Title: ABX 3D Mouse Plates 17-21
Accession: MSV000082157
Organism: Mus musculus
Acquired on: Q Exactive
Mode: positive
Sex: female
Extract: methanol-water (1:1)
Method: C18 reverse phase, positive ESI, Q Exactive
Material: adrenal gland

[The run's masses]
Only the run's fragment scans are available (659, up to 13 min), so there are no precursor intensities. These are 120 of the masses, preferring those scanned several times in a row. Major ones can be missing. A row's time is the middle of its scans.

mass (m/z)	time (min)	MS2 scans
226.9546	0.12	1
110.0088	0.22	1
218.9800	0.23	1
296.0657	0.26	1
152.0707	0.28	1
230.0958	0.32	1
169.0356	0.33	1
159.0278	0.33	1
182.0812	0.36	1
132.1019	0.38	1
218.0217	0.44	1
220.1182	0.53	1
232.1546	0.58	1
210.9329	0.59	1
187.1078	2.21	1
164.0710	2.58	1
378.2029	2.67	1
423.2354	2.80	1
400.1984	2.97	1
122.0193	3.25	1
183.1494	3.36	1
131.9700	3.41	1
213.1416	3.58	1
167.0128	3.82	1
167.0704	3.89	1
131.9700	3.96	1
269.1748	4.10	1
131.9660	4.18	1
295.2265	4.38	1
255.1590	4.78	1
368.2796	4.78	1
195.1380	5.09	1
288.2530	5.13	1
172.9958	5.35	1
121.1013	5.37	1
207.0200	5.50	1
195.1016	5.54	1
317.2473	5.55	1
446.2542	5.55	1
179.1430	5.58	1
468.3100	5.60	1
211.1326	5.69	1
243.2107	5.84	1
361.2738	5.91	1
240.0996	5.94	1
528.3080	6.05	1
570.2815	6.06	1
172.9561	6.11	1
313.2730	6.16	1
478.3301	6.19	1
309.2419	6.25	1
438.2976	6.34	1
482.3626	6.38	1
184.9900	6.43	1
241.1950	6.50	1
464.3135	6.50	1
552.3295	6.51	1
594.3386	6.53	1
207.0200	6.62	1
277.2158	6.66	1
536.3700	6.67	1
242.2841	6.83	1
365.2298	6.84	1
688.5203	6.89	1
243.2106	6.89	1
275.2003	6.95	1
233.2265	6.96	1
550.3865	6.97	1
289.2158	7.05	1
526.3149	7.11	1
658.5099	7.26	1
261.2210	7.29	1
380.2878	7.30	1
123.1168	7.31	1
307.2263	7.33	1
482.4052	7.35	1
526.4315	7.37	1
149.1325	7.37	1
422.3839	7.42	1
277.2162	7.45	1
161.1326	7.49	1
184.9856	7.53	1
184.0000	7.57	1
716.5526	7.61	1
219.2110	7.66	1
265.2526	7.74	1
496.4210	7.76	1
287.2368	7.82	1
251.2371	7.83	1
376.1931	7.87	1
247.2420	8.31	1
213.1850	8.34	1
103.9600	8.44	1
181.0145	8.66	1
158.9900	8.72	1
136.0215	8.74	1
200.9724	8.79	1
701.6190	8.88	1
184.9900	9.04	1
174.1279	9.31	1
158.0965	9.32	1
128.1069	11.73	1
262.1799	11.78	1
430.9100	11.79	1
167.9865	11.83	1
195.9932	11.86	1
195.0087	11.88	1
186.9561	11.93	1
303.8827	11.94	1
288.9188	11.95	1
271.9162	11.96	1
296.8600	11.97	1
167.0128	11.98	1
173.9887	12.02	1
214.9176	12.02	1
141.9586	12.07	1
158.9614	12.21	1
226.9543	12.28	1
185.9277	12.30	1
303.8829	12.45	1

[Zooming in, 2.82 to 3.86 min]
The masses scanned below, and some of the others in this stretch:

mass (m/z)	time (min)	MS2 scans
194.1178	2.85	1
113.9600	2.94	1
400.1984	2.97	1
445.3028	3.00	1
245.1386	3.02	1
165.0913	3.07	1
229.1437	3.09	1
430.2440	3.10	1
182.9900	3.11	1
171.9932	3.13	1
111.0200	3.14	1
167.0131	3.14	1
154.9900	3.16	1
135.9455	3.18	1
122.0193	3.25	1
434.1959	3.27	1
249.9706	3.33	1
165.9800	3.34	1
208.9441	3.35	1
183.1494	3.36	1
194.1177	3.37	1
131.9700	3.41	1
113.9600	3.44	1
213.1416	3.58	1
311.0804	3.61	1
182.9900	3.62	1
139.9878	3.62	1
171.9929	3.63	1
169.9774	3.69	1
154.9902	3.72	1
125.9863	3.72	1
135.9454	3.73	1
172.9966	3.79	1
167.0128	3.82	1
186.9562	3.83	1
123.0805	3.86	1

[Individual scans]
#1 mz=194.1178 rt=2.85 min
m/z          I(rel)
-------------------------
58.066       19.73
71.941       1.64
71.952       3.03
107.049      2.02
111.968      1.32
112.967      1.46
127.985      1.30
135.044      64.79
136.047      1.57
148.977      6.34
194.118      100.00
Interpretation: Tentatively (4-carboxyphenyl)methyl-trimethylazanium, C[N+](C)(C)Cc1ccc(C(=O)O)cc1 (C11H16NO2, [M]+). Estimated probability 0.57.
Candidates for C11H16NO2 [M]+, with the chance of each:
  (4-carboxyphenyl)methyl-trimethylazanium, C[N+](C)(C)Cc1ccc(C(=O)O)cc1 (0.57)
  (3-carboxyphenyl)methyl-trimethylazanium, C[N+](C)(C)Cc1cccc(C(=O)O)c1 (0.06)
  not listed (0.37)
Peak formulas, by exact mass:
  m/z 194.118 C11H16NO2+ (precursor)
  m/z 135.044 C8H7O2+
  m/z 58.066 C3H8N+

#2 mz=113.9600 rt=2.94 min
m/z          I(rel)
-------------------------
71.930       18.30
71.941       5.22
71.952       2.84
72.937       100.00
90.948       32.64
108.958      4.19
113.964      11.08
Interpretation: Likely inorganic or metal-containing ion. Estimated probability 0.80.

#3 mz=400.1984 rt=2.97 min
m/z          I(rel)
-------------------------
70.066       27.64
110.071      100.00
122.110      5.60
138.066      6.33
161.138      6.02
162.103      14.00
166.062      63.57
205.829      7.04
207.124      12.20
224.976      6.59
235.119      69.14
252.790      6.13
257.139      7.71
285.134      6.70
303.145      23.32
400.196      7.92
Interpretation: Likely O=C(O)C(Cc1ccccc1)NC(=O)C(Cc1cnc[nH]1)NC(=O)C1CCCN1 or a close isomer (C20H25N5O4, [M+H]+). Estimated probability 0.78.
Peak formulas, by exact mass:
  m/z 400.196 C20H26N5O4+ (precursor)
  m/z 303.145 C15H19N4O3+
  m/z 285.134 C15H17N4O2+
  m/z 257.139 C14H17N4O+
  m/z 235.119 C11H15N4O2+
  m/z 207.124 C10H15N4O+
  m/z 166.062 C7H8N3O2+
  m/z 162.103 C9H12N3+
  m/z 138.066 C6H8N3O+
  m/z 110.071 C5H8N3+
  m/z 70.066 C4H8N+

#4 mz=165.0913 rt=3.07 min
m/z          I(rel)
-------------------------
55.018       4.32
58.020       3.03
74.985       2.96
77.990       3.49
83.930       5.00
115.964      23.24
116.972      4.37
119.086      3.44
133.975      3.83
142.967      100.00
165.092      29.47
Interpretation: The ion is C10H13O2+. This scan alone may not settle the call. Much of the strong signal is not assigned to this ion.

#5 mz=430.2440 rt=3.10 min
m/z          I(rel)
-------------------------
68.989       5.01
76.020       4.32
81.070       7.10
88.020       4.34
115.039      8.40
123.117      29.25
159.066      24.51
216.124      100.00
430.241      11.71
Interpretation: Likely COC(=O)CCC(=O)OCCN1C(C)(C)CC(OC(=O)CCC(=O)OC)CC1(C)C (C21H35NO8, [M+H]+). Estimated probability 0.76.
Candidates for C21H35NO8 [M+H]+, with the chance of each:
  COC(=O)CCC(=O)OCCN1C(C)(C)CC(OC(=O)CCC(=O)OC)CC1(C)C (0.76)
  not listed (0.24)
Peak formulas, by exact mass:
  m/z 430.241 C21H36NO8+ (precursor)
  m/z 216.124 C10H18NO4+
  m/z 159.066 C7H11O4+ from *CCOC(=O)CCC(=O)OC
  m/z 123.117 C9H15+
  m/z 115.039 C5H7O3+ from *C(=O)CCC(=O)OC
  m/z 81.070 C6H9+

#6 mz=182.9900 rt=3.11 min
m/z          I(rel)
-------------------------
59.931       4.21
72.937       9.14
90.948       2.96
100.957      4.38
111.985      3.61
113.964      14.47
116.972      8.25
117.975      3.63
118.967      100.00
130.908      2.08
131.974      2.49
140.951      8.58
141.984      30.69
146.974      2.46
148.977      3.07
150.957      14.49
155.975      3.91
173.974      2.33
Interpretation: Likely inorganic or metal-containing ion. Estimated probability 0.80.

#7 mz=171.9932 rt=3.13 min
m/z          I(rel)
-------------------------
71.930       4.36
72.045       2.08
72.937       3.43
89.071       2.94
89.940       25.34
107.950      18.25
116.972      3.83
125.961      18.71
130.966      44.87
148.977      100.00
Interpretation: Likely inorganic or metal-containing ion. Estimated probability 0.80.

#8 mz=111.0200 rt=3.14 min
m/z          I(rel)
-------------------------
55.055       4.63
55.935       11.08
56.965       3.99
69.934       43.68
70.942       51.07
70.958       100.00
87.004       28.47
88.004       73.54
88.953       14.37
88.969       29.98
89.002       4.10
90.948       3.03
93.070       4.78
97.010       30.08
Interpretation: Likely inorganic or metal-containing ion. This scan alone may not settle the call. Estimated probability 0.78.

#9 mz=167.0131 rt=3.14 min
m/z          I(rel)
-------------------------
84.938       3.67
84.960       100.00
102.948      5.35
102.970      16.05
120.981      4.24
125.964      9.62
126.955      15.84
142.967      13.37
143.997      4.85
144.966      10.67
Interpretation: Likely inorganic or metal-containing ion. Estimated probability 0.80.

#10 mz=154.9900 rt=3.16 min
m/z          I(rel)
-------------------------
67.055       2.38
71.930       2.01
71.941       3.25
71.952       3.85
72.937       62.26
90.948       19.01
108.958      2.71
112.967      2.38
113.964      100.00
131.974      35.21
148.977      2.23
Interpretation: Likely inorganic or metal-containing ion. Estimated probability 0.80.

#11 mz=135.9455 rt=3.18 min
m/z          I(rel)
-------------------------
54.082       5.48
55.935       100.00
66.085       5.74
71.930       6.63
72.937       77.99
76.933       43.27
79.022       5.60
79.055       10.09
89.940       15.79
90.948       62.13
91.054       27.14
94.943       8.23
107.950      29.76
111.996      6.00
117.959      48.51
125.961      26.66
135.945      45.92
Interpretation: Likely inorganic or metal-containing ion. Estimated probability 0.80.

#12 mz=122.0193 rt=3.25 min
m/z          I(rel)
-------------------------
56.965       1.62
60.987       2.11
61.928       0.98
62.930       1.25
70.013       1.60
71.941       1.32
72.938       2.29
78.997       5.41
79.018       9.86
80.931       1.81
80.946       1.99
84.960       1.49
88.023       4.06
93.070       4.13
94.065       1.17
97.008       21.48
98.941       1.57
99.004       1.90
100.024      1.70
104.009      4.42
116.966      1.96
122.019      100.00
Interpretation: Mass differences fit H2O to 104.009.

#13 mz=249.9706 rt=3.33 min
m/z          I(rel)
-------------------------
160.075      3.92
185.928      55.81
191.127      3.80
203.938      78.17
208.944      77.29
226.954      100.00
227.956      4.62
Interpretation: Likely inorganic or metal-containing ion. Estimated probability 0.80.

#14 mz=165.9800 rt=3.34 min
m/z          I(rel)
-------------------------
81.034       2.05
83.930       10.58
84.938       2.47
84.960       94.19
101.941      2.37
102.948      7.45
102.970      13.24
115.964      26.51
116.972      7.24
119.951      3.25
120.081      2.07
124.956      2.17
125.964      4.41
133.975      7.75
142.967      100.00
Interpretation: Likely inorganic or metal-containing ion. Estimated probability 0.80.

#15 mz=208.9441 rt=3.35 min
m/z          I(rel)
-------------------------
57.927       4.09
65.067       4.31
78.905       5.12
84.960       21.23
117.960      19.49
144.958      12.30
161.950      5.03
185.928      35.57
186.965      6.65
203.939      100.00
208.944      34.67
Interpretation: Likely inorganic or metal-containing ion. Estimated probability 0.80.

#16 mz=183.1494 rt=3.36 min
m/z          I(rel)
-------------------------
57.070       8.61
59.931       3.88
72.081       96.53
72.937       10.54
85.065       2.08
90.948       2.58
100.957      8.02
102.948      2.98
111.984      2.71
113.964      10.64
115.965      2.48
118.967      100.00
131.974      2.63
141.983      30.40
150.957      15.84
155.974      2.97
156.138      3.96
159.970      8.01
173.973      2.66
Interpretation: Ion formula probably C10H19N2O+. Much of the strong signal is not assigned to this ion.

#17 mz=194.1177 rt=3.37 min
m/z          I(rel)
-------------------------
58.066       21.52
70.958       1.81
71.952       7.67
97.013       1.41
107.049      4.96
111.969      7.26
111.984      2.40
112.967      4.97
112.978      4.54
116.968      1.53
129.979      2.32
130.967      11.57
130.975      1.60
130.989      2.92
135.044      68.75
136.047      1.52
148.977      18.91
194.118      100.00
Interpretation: Tentatively (4-carboxyphenyl)methyl-trimethylazanium, C[N+](C)(C)Cc1ccc(C(=O)O)cc1 (C11H16NO2, [M]+). Estimated probability 0.53.
Candidates for C11H16NO2 [M]+, with the chance of each:
  (4-carboxyphenyl)methyl-trimethylazanium, C[N+](C)(C)Cc1ccc(C(=O)O)cc1 (0.53)
  not listed (0.47)
Peak formulas, by exact mass:
  m/z 194.118 C11H16NO2+ (precursor)
  m/z 135.044 C8H7O2+
  m/z 107.049 C7H7O+
  m/z 58.066 C3H8N+

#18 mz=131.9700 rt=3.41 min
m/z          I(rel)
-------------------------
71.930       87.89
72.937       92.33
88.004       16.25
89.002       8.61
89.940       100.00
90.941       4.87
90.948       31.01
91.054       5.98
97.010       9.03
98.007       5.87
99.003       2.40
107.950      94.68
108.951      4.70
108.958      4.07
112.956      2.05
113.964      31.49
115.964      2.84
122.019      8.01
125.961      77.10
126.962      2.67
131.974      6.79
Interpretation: Likely inorganic or metal-containing ion. Estimated probability 0.80.

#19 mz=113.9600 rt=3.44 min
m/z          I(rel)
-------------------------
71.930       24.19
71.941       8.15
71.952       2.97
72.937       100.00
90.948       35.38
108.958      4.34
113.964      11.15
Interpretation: Likely inorganic or metal-containing ion. Estimated probability 0.80.

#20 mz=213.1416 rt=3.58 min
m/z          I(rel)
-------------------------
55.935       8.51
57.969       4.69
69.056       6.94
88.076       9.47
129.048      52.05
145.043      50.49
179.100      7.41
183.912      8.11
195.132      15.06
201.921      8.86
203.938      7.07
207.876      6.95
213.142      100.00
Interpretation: Mass differences fit H2O to 195.132.

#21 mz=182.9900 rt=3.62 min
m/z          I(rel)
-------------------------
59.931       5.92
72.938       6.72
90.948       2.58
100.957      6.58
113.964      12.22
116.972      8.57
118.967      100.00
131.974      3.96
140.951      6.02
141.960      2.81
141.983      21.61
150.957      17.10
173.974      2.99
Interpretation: Likely inorganic or metal-containing ion. Estimated probability 0.80.

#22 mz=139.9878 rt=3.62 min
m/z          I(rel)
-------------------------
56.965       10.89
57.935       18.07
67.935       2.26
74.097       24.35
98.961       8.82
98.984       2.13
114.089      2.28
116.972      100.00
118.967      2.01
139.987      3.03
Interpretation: Likely inorganic or metal-containing ion. Estimated probability 0.80.

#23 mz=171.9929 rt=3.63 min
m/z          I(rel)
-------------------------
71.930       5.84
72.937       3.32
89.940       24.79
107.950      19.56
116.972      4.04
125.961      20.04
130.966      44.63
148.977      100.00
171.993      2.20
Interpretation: Likely inorganic or metal-containing ion. Estimated probability 0.80.

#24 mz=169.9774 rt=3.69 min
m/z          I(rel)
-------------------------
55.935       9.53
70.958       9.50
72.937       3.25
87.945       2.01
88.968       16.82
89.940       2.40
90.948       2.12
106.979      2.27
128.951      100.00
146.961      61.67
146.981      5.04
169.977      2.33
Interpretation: Likely inorganic or metal-containing ion. Estimated probability 0.80.

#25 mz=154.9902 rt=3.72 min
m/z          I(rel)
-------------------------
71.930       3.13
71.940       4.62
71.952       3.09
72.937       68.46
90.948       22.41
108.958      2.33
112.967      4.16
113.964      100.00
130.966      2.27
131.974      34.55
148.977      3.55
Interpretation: Likely inorganic or metal-containing ion. Estimated probability 0.80.

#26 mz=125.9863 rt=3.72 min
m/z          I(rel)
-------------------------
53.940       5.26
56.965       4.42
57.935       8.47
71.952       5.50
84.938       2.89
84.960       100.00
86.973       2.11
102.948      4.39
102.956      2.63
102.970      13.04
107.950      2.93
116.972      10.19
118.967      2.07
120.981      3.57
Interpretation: Likely inorganic or metal-containing ion. Estimated probability 0.80.

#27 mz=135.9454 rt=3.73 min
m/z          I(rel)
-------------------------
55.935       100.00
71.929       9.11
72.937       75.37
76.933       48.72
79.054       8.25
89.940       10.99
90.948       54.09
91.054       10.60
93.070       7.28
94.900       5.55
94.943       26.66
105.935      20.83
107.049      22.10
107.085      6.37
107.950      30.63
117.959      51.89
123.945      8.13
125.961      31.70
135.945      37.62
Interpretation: Likely inorganic or metal-containing ion. Estimated probability 0.80.

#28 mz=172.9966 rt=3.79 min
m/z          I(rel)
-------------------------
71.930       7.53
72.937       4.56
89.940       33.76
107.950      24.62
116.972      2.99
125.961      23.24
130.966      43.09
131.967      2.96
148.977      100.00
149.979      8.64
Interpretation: Likely inorganic or metal-containing ion. Estimated probability 0.80.

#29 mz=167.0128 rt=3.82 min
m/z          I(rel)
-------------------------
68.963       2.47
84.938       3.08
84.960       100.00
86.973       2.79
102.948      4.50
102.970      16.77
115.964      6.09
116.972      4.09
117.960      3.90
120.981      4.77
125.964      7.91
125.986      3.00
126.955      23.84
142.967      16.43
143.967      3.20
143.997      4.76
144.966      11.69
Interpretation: Likely inorganic or metal-containing ion. Estimated probability 0.80.

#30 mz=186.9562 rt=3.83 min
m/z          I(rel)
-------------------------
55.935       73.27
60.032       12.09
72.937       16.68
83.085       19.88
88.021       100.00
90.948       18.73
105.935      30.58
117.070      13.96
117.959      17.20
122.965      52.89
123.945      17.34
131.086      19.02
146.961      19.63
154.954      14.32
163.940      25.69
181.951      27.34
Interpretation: Likely inorganic or metal-containing ion. Estimated probability 0.80.

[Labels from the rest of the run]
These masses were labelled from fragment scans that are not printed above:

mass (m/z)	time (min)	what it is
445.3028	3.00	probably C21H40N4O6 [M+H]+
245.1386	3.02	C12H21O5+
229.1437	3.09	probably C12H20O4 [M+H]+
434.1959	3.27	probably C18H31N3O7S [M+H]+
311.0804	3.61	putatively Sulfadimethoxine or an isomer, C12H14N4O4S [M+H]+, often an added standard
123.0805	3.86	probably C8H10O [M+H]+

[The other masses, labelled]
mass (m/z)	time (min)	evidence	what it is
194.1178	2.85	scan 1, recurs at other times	tentatively (4-carboxyphenyl)methyl-trimethylazanium, C11H16NO2 [M]+, usually a lab contaminant (perhaps background, or a peak's tail)
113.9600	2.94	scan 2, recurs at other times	probably an inorganic or metal-containing ion (perhaps background, or a peak's tail)
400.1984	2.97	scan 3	likely O=C(O)C(Cc1ccccc1)NC(=O)C(Cc1cnc[nH]1)NC(=O)C1CCCN1 or an isomer, C20H25N5O4 [M+H]+
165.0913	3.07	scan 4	probably C10H13O2+ (the spectrum may be mixed)
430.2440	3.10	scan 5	likely COC(=O)CCC(=O)OCCN1C(C)(C)CC(OC(=O)CCC(=O)OC)CC1(C)C, C21H35NO8 [M+H]+, usually a lab contaminant
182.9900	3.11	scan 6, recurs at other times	probably an inorganic or metal-containing ion (perhaps background, or a peak's tail)
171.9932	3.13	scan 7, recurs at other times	probably an inorganic or metal-containing ion (perhaps background, or a peak's tail)
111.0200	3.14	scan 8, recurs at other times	probably an inorganic or metal-containing ion (perhaps background, or a peak's tail)
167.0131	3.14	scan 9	probably an inorganic or metal-containing ion
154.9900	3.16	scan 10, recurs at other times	probably an inorganic or metal-containing ion (perhaps background, or a peak's tail)
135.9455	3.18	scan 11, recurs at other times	probably an inorganic or metal-containing ion (perhaps background, or a peak's tail)
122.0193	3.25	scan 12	unknown
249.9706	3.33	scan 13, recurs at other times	probably an inorganic or metal-containing ion (perhaps background, or a peak's tail)
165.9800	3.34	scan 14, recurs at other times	probably an inorganic or metal-containing ion (perhaps background, or a peak's tail)
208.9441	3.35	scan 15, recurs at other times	probably an inorganic or metal-containing ion (perhaps background, or a peak's tail)
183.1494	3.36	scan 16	tentatively C10H19N2O+ (the spectrum may be mixed)
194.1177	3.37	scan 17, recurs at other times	tentatively (4-carboxyphenyl)methyl-trimethylazanium, C11H16NO2 [M]+, usually a lab contaminant (perhaps background, or a peak's tail)
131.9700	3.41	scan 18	probably an inorganic or metal-containing ion
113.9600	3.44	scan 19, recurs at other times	probably an inorganic or metal-containing ion (perhaps background, or a peak's tail)
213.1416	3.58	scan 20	unknown
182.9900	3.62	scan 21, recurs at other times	probably an inorganic or metal-containing ion (perhaps background, or a peak's tail)
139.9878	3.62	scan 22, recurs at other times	probably an inorganic or metal-containing ion (perhaps background, or a peak's tail)
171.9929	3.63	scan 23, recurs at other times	probably an inorganic or metal-containing ion (perhaps background, or a peak's tail)
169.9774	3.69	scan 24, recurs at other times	probably an inorganic or metal-containing ion (perhaps background, or a peak's tail)
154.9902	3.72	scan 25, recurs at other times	probably an inorganic or metal-containing ion (perhaps background, or a peak's tail)
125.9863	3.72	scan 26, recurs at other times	probably an inorganic or metal-containing ion (perhaps background, or a peak's tail)
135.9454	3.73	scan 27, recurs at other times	probably an inorganic or metal-containing ion (perhaps background, or a peak's tail)
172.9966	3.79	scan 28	probably an inorganic or metal-containing ion
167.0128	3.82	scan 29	probably an inorganic or metal-containing ion
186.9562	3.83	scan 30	probably an inorganic or metal-containing ion